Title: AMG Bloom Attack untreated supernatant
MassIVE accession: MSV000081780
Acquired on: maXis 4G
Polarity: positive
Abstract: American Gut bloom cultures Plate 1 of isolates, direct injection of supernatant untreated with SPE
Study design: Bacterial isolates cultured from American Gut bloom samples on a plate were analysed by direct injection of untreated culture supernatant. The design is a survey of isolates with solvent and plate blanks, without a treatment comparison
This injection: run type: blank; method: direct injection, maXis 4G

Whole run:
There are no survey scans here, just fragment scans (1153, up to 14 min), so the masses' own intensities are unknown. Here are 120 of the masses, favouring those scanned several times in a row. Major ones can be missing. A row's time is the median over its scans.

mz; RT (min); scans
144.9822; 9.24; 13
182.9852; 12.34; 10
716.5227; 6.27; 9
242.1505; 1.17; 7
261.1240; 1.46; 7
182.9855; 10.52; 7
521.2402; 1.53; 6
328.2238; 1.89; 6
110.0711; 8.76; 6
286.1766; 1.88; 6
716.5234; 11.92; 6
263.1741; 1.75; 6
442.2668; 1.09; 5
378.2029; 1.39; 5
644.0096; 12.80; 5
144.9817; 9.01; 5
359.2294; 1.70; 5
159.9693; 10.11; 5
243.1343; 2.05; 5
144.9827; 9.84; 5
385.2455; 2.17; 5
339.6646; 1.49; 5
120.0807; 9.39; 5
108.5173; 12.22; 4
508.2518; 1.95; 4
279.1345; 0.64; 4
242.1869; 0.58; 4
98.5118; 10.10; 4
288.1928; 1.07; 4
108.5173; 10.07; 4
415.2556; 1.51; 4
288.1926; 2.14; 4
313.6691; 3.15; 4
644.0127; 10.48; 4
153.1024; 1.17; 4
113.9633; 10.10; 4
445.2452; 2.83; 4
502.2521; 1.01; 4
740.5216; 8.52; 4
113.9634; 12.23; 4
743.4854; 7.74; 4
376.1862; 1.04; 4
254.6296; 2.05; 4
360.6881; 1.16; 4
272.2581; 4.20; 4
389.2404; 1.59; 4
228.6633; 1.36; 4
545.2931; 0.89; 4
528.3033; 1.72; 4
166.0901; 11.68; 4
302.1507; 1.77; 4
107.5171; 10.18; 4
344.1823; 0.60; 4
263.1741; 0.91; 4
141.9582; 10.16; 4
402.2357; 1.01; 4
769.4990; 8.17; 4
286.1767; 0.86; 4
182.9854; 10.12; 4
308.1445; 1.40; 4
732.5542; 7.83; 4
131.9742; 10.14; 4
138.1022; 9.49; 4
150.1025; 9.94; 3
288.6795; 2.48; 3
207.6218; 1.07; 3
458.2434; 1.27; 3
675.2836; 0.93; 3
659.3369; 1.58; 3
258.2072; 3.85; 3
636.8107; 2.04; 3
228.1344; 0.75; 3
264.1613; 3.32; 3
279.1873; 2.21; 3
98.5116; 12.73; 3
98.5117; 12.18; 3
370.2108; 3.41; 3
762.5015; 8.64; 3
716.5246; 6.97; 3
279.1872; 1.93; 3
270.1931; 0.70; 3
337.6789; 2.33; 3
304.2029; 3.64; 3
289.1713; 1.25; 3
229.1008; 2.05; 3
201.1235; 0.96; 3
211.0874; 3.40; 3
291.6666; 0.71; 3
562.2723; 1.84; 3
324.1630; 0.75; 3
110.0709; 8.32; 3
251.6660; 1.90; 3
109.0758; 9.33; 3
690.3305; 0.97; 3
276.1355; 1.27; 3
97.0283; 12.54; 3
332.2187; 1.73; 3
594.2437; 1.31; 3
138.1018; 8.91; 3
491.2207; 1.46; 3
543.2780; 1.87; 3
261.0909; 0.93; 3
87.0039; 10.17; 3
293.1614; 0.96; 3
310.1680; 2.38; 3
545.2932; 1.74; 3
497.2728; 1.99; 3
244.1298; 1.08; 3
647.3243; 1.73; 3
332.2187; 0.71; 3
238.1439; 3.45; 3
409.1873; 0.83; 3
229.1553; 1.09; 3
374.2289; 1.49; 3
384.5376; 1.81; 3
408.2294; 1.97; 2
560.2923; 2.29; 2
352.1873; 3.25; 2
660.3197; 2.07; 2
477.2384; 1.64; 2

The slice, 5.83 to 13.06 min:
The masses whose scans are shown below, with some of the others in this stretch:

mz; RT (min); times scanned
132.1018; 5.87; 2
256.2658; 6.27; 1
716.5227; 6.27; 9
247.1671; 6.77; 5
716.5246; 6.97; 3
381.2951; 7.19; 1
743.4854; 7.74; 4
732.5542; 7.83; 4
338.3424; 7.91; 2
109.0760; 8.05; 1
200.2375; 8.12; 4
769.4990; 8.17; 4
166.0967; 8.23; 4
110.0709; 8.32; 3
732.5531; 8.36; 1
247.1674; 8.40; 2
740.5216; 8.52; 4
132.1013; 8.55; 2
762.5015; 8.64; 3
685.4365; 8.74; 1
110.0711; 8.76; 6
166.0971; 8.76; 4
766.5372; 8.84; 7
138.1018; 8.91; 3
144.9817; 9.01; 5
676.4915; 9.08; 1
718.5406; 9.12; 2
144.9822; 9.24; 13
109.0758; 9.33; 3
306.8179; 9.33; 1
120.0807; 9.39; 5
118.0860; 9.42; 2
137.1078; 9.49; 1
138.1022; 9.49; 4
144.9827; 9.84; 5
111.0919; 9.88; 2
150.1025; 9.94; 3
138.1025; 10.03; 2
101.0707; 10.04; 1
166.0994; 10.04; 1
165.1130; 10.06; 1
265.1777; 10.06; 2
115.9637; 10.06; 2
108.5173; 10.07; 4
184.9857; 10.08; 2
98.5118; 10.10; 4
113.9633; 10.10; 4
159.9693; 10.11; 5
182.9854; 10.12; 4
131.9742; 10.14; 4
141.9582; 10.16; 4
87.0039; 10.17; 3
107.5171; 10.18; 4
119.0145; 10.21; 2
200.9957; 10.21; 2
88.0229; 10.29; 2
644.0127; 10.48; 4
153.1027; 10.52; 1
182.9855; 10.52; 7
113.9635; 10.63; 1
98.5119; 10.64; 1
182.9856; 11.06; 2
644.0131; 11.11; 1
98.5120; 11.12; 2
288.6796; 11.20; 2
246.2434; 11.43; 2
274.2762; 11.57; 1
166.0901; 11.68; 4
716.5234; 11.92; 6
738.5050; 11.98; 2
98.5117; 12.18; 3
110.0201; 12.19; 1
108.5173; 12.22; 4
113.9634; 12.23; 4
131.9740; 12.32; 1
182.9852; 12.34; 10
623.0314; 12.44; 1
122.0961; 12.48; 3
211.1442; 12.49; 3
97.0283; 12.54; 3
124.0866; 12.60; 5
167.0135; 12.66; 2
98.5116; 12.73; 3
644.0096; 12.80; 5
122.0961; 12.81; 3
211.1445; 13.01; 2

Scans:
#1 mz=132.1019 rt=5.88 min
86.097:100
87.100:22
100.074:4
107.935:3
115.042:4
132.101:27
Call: Likely formula C6H13NO2 ([M+H]+, ion C6H14NO2+). (p = 0.94). Class: Carboxylic acids and derivatives.
Possible structures for C6H13NO2 [M+H]+ (probability): Leucine, CC(C)CC(N)C(=O)O (0.34); not listed (0.66)

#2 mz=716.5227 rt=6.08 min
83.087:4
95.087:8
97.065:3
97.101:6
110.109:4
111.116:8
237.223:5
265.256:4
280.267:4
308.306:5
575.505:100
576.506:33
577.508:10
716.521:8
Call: Assigned product ions: 575.505 C37H67O4+, 97.101 C7H13+, 83.087 C6H11+. [M+H]+ of PE 34:2, C39H74NO8P (rule-based lipid annotation).

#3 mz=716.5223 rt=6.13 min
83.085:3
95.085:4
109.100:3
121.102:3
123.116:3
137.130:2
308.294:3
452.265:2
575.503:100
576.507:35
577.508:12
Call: Lipid: PE 34:2 (C39H74NO8P, [M+H]+).

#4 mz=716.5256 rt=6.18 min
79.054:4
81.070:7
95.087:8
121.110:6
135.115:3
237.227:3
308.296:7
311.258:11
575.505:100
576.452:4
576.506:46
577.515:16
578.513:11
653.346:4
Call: Peaks explained: 575.505 C37H67O4+, 311.258 C19H35O3+, 308.296 C20H38NO+, 81.070 C6H9+. [M+H]+ of PE 34:2, C39H74NO8P (rule-based lipid annotation). Sum composition; the individual chains are not resolved.

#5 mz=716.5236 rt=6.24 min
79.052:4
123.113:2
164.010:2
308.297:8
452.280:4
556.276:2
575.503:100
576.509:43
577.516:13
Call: Fragments are those of a phosphatidylethanolamine. Mass fits PE 34:2, C39H74NO8P, as [M+H]+.

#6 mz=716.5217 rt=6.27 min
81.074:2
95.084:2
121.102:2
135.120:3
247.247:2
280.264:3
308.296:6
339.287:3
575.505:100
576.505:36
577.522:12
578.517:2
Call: Fragments: 577.522 C37H69O4+, 575.505 C37H67O4+, 308.296 C20H38NO+. Level 3: PE 34:2 | C39H74NO8P | [M+H]+.

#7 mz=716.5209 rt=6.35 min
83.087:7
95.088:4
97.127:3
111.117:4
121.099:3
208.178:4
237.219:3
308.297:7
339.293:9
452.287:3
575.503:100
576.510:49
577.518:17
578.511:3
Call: Fragments: 576.510 C33H71NO4P+, 575.503 C37H67O4+. Level 3: PE 34:2 | C39H74NO8P | [M+H]+.

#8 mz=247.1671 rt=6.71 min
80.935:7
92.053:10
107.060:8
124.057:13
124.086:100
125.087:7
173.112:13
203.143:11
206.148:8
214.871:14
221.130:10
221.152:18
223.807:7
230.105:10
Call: Peaks explained: 124.086 C6H10N3+, 107.060 C6H7N2+. Composition C12H19N6+; not identified further. (p = 0.94)

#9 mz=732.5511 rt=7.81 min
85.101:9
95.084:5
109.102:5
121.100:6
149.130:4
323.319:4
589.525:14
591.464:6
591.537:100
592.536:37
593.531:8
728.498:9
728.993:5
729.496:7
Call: Fragments: 591.537 C38H71O4+, 121.100 C9H13+, 85.101 C6H13+. Composition C40H79NO8P+; not identified further. (p = 1.00) Class: Glycerophospholipids.

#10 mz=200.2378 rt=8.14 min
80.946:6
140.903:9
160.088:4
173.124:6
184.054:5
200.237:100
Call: Composition C13H30N+; not identified further.

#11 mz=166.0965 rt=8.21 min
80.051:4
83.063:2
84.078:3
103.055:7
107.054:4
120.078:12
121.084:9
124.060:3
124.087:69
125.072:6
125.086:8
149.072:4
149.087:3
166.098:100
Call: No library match. No confident formula. Precursor loses C2H2O to 124.087.

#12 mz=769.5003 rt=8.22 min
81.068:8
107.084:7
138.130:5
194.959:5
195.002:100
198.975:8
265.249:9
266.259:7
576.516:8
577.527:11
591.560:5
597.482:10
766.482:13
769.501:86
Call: Best ion formula, uncertain: C40H75NaO10P+.

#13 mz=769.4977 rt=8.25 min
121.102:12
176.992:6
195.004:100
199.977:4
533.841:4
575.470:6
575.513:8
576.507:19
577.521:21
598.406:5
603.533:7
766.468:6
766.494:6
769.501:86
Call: Assigned product ions: 577.521 C37H69O4+, 195.004 C3H9NaO6P+, 121.102 C9H13+. Likely formula C40H75O10P ([M+Na]+, ion C40H75NaO10P+). (p = 0.75) Class: Glycerophospholipids.

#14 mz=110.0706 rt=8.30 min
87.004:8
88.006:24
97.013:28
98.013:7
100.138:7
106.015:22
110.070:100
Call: Likely formula C5H7N3 ([M+H]+, ion C5H8N3+).

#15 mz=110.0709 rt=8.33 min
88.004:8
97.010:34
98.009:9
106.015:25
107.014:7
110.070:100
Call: Likely formula C5H7N3 ([M+H]+, ion C5H8N3+).

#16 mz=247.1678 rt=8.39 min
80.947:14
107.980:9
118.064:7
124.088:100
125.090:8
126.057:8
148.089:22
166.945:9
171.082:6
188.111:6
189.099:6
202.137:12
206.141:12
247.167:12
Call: Best ion formula, uncertain: C12H19N6+. A better scan would help confirm this. (p = 0.89)

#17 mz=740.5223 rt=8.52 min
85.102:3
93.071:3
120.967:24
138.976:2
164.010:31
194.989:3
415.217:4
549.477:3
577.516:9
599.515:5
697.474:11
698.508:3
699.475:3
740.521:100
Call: Fragment formulas: 697.474 C37H71NaO8P+, 93.071 C7H9+, 85.102 C6H13+. Likely formula C39H76NO8P ([M+Na]+, ion C39H76NNaO8P+). (p = 0.83) Class: Glycerophospholipids.

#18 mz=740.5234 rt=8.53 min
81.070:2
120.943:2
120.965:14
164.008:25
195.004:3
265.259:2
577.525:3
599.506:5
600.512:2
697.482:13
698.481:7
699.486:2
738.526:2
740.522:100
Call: Assigned ions: 697.482 C37H71NaO8P+, 195.004 C3H9NaO6P+, 164.008 C2H8NNaO4P+, 81.070 C6H9+. Likely formula C39H76NO8P ([M+Na]+, ion C39H76NNaO8P+). (p = 0.71) Class: Glycerophospholipids.

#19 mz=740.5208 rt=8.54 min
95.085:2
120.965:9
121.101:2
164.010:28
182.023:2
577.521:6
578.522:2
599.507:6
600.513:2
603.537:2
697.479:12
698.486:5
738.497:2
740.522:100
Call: A weak lead: PE 34:1, C39H76NO8P, [M+Na]+. A better scan would help confirm this. (p = 0.69)

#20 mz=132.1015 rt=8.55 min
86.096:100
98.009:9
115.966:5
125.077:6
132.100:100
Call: Likely formula C6H13NO2 ([M+H]+, ion C6H14NO2+). (p = 0.83). Class: Carboxylic acids and derivatives.
Possible structures for C6H13NO2 [M+H]+ (probability): Isoleucine, CCC(C)C(N)C(=O)O (0.14); not listed (0.86)

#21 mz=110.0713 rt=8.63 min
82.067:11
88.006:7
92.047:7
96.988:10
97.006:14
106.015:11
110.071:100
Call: Composition C5H8N3+; not identified further. A better scan would help confirm this.

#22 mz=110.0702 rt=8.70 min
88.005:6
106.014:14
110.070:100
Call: Likely formula C5H7N3 ([M+H]+, ion C5H8N3+).

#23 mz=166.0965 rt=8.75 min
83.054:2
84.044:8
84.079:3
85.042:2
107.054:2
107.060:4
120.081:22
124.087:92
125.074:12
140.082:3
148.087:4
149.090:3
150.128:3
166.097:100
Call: Assigned ions: 124.087 C6H10N3+, 84.044 C4H6NO+. Likely formula C8H11N3O ([M+H]+, ion C8H12N3O+). (p = 0.87)

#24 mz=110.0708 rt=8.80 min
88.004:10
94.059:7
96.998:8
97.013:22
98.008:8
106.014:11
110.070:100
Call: Likely formula C5H7N3 ([M+H]+, ion C5H8N3+).

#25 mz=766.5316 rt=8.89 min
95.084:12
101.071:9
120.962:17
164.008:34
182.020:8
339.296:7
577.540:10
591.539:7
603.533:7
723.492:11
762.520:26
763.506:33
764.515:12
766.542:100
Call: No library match. No confident formula. Small ions: 101.071 C4H9N2O+.

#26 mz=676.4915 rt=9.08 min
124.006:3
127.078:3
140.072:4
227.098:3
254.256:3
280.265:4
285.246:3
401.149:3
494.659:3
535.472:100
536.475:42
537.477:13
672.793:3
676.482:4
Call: Level 3: PE 31:1 | C36H70NO8P | [M+H]+.

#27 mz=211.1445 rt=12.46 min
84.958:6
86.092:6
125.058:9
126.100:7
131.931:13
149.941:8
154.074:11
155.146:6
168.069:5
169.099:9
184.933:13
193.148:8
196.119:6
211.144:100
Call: Best ion formula, uncertain: C11H19N2O2+.

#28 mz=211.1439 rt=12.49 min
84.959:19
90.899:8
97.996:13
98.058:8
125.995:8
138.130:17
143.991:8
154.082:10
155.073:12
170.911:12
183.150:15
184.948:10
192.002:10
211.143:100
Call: Best ion formula, uncertain: C11H19N2O2+. A better scan would help confirm this.

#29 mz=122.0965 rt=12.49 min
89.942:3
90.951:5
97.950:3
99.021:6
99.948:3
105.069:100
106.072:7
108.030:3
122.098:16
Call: Composition C8H12N+; not identified further. A better scan would help confirm this. (p = 0.97)

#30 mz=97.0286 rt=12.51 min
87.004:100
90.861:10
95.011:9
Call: Likely formula C5H4O2 ([M+H]+, ion C5H5O2+). Much of the strong signal is not assigned to this ion.

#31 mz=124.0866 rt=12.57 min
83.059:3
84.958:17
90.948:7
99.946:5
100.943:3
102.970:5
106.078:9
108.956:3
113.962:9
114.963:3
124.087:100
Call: Likely formula C6H9N3 ([M+H]+, ion C6H10N3+).

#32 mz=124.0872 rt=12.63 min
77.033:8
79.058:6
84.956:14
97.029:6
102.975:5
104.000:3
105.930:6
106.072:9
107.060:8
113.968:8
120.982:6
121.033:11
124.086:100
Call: Likely formula C6H9N3 ([M+H]+, ion C6H10N3+).

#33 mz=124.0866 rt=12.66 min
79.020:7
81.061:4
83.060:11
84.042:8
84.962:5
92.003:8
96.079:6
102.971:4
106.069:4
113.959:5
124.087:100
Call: Best ion formula, uncertain: C6H10N3+. A better scan would help confirm this.

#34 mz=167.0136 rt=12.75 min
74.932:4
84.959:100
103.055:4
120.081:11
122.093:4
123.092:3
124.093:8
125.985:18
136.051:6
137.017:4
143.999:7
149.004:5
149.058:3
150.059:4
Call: Reads as calcium adduct ion (CaC5H7N2O2+). A better scan would help confirm this. (p = 0.83)

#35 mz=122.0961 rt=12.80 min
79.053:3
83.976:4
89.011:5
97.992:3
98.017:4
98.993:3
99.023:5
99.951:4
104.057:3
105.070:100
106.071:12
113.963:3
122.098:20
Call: Composition C8H12N+; not identified further. (p = 0.97) Class: Benzene and substituted derivatives. A better scan would help confirm this.

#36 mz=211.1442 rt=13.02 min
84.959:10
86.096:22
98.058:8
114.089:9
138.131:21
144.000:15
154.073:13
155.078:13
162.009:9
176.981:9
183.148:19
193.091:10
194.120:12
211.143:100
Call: [M+H]+ of C11H18N2O2; a weak lead is Cyclo(proline-leucine), CC(C)CC1NC(=O)C2CCCN2C1=O or something close to it.

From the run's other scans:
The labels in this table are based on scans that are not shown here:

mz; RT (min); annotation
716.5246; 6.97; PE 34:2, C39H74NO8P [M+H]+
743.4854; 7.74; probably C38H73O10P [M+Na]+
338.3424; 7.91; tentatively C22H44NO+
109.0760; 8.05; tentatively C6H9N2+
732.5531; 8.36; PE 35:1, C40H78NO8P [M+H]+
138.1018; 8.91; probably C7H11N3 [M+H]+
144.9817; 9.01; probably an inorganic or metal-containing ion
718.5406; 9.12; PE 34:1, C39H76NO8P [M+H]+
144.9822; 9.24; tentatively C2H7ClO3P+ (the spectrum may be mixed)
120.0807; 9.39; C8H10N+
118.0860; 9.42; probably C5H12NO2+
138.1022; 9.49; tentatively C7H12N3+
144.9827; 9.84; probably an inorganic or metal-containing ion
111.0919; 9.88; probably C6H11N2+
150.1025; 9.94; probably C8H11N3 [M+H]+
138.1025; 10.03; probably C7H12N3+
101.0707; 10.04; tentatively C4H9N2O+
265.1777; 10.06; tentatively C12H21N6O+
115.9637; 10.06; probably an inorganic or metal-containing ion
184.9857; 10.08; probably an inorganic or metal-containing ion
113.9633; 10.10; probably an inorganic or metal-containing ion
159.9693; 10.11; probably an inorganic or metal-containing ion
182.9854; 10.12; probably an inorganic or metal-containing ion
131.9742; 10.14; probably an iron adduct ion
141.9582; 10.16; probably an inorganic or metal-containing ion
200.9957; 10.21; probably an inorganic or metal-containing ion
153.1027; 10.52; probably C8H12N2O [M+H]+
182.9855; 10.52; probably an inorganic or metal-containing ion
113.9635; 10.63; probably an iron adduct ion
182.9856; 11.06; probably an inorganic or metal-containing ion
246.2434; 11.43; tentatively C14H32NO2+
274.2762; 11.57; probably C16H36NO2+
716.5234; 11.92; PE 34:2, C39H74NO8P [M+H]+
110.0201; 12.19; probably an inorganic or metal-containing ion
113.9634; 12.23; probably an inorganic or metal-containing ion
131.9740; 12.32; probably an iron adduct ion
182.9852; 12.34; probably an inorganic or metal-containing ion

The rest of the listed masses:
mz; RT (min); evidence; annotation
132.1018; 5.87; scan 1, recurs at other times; probably C6H13NO2 [M+H]+ (perhaps background, or a peak's tail)
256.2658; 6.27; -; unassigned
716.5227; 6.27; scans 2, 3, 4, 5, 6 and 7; PE 34:2, C39H74NO8P [M+H]+
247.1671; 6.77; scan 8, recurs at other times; C12H19N6+ (perhaps background, or a peak's tail)
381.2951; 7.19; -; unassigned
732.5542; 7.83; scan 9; C40H79NO8P+
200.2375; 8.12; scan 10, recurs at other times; probably C13H30N+ (perhaps background, or a peak's tail)
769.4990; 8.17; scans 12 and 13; probably C40H75O10P [M+Na]+
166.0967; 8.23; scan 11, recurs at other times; unassigned (perhaps background, or a peak's tail)
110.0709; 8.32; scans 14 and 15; probably C5H7N3 [M+H]+
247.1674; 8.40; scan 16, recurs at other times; tentatively C12H19N6+ (perhaps background, or a peak's tail)
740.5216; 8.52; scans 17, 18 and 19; tentatively PE 34:1, C39H76NO8P [M+Na]+
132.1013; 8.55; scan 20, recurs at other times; probably C6H13NO2 [M+H]+ (perhaps background, or a peak's tail)
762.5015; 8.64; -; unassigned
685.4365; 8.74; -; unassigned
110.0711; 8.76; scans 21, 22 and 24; probably C5H7N3 [M+H]+
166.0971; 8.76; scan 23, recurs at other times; probably C8H11N3O [M+H]+ (perhaps background, or a peak's tail)
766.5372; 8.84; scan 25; unassigned
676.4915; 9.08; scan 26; PE 31:1, C36H70NO8P [M+H]+
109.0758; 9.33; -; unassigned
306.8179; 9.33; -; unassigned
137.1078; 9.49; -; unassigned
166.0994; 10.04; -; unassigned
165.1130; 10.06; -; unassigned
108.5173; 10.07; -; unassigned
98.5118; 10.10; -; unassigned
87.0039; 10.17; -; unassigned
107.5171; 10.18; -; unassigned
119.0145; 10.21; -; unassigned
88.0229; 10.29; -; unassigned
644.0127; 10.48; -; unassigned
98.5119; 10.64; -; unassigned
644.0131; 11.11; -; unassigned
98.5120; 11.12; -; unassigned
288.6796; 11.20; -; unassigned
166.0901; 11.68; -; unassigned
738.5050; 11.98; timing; probably [M+Na]+ of the molecule that gives 716.5234 (PE 34:2)
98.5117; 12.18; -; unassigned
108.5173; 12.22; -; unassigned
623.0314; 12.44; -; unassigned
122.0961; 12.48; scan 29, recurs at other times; probably C8H12N+ (perhaps background, or a peak's tail)
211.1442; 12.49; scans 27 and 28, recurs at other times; tentatively C11H19N2O2+ (perhaps background, or a peak's tail)
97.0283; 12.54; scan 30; probably C5H4O2 [M+H]+ (the spectrum may be mixed)
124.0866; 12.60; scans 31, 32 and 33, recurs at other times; probably C6H9N3 [M+H]+ (perhaps background, or a peak's tail)
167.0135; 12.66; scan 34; probably a calcium adduct ion
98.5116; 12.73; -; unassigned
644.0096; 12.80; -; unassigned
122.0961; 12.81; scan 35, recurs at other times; probably C8H12N+ (perhaps background, or a peak's tail)
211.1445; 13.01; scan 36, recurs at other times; tentatively Cyclo(proline-leucine) or an isomer, C11H18N2O2 [M+H]+ (perhaps background, or a peak's tail)

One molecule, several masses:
- At 11.92 min, 2 masses probably come from one molecule, PE 34:2 (C39H74NO8P): 716.5234 [M+H]+ and 738.5050 [M+Na]+.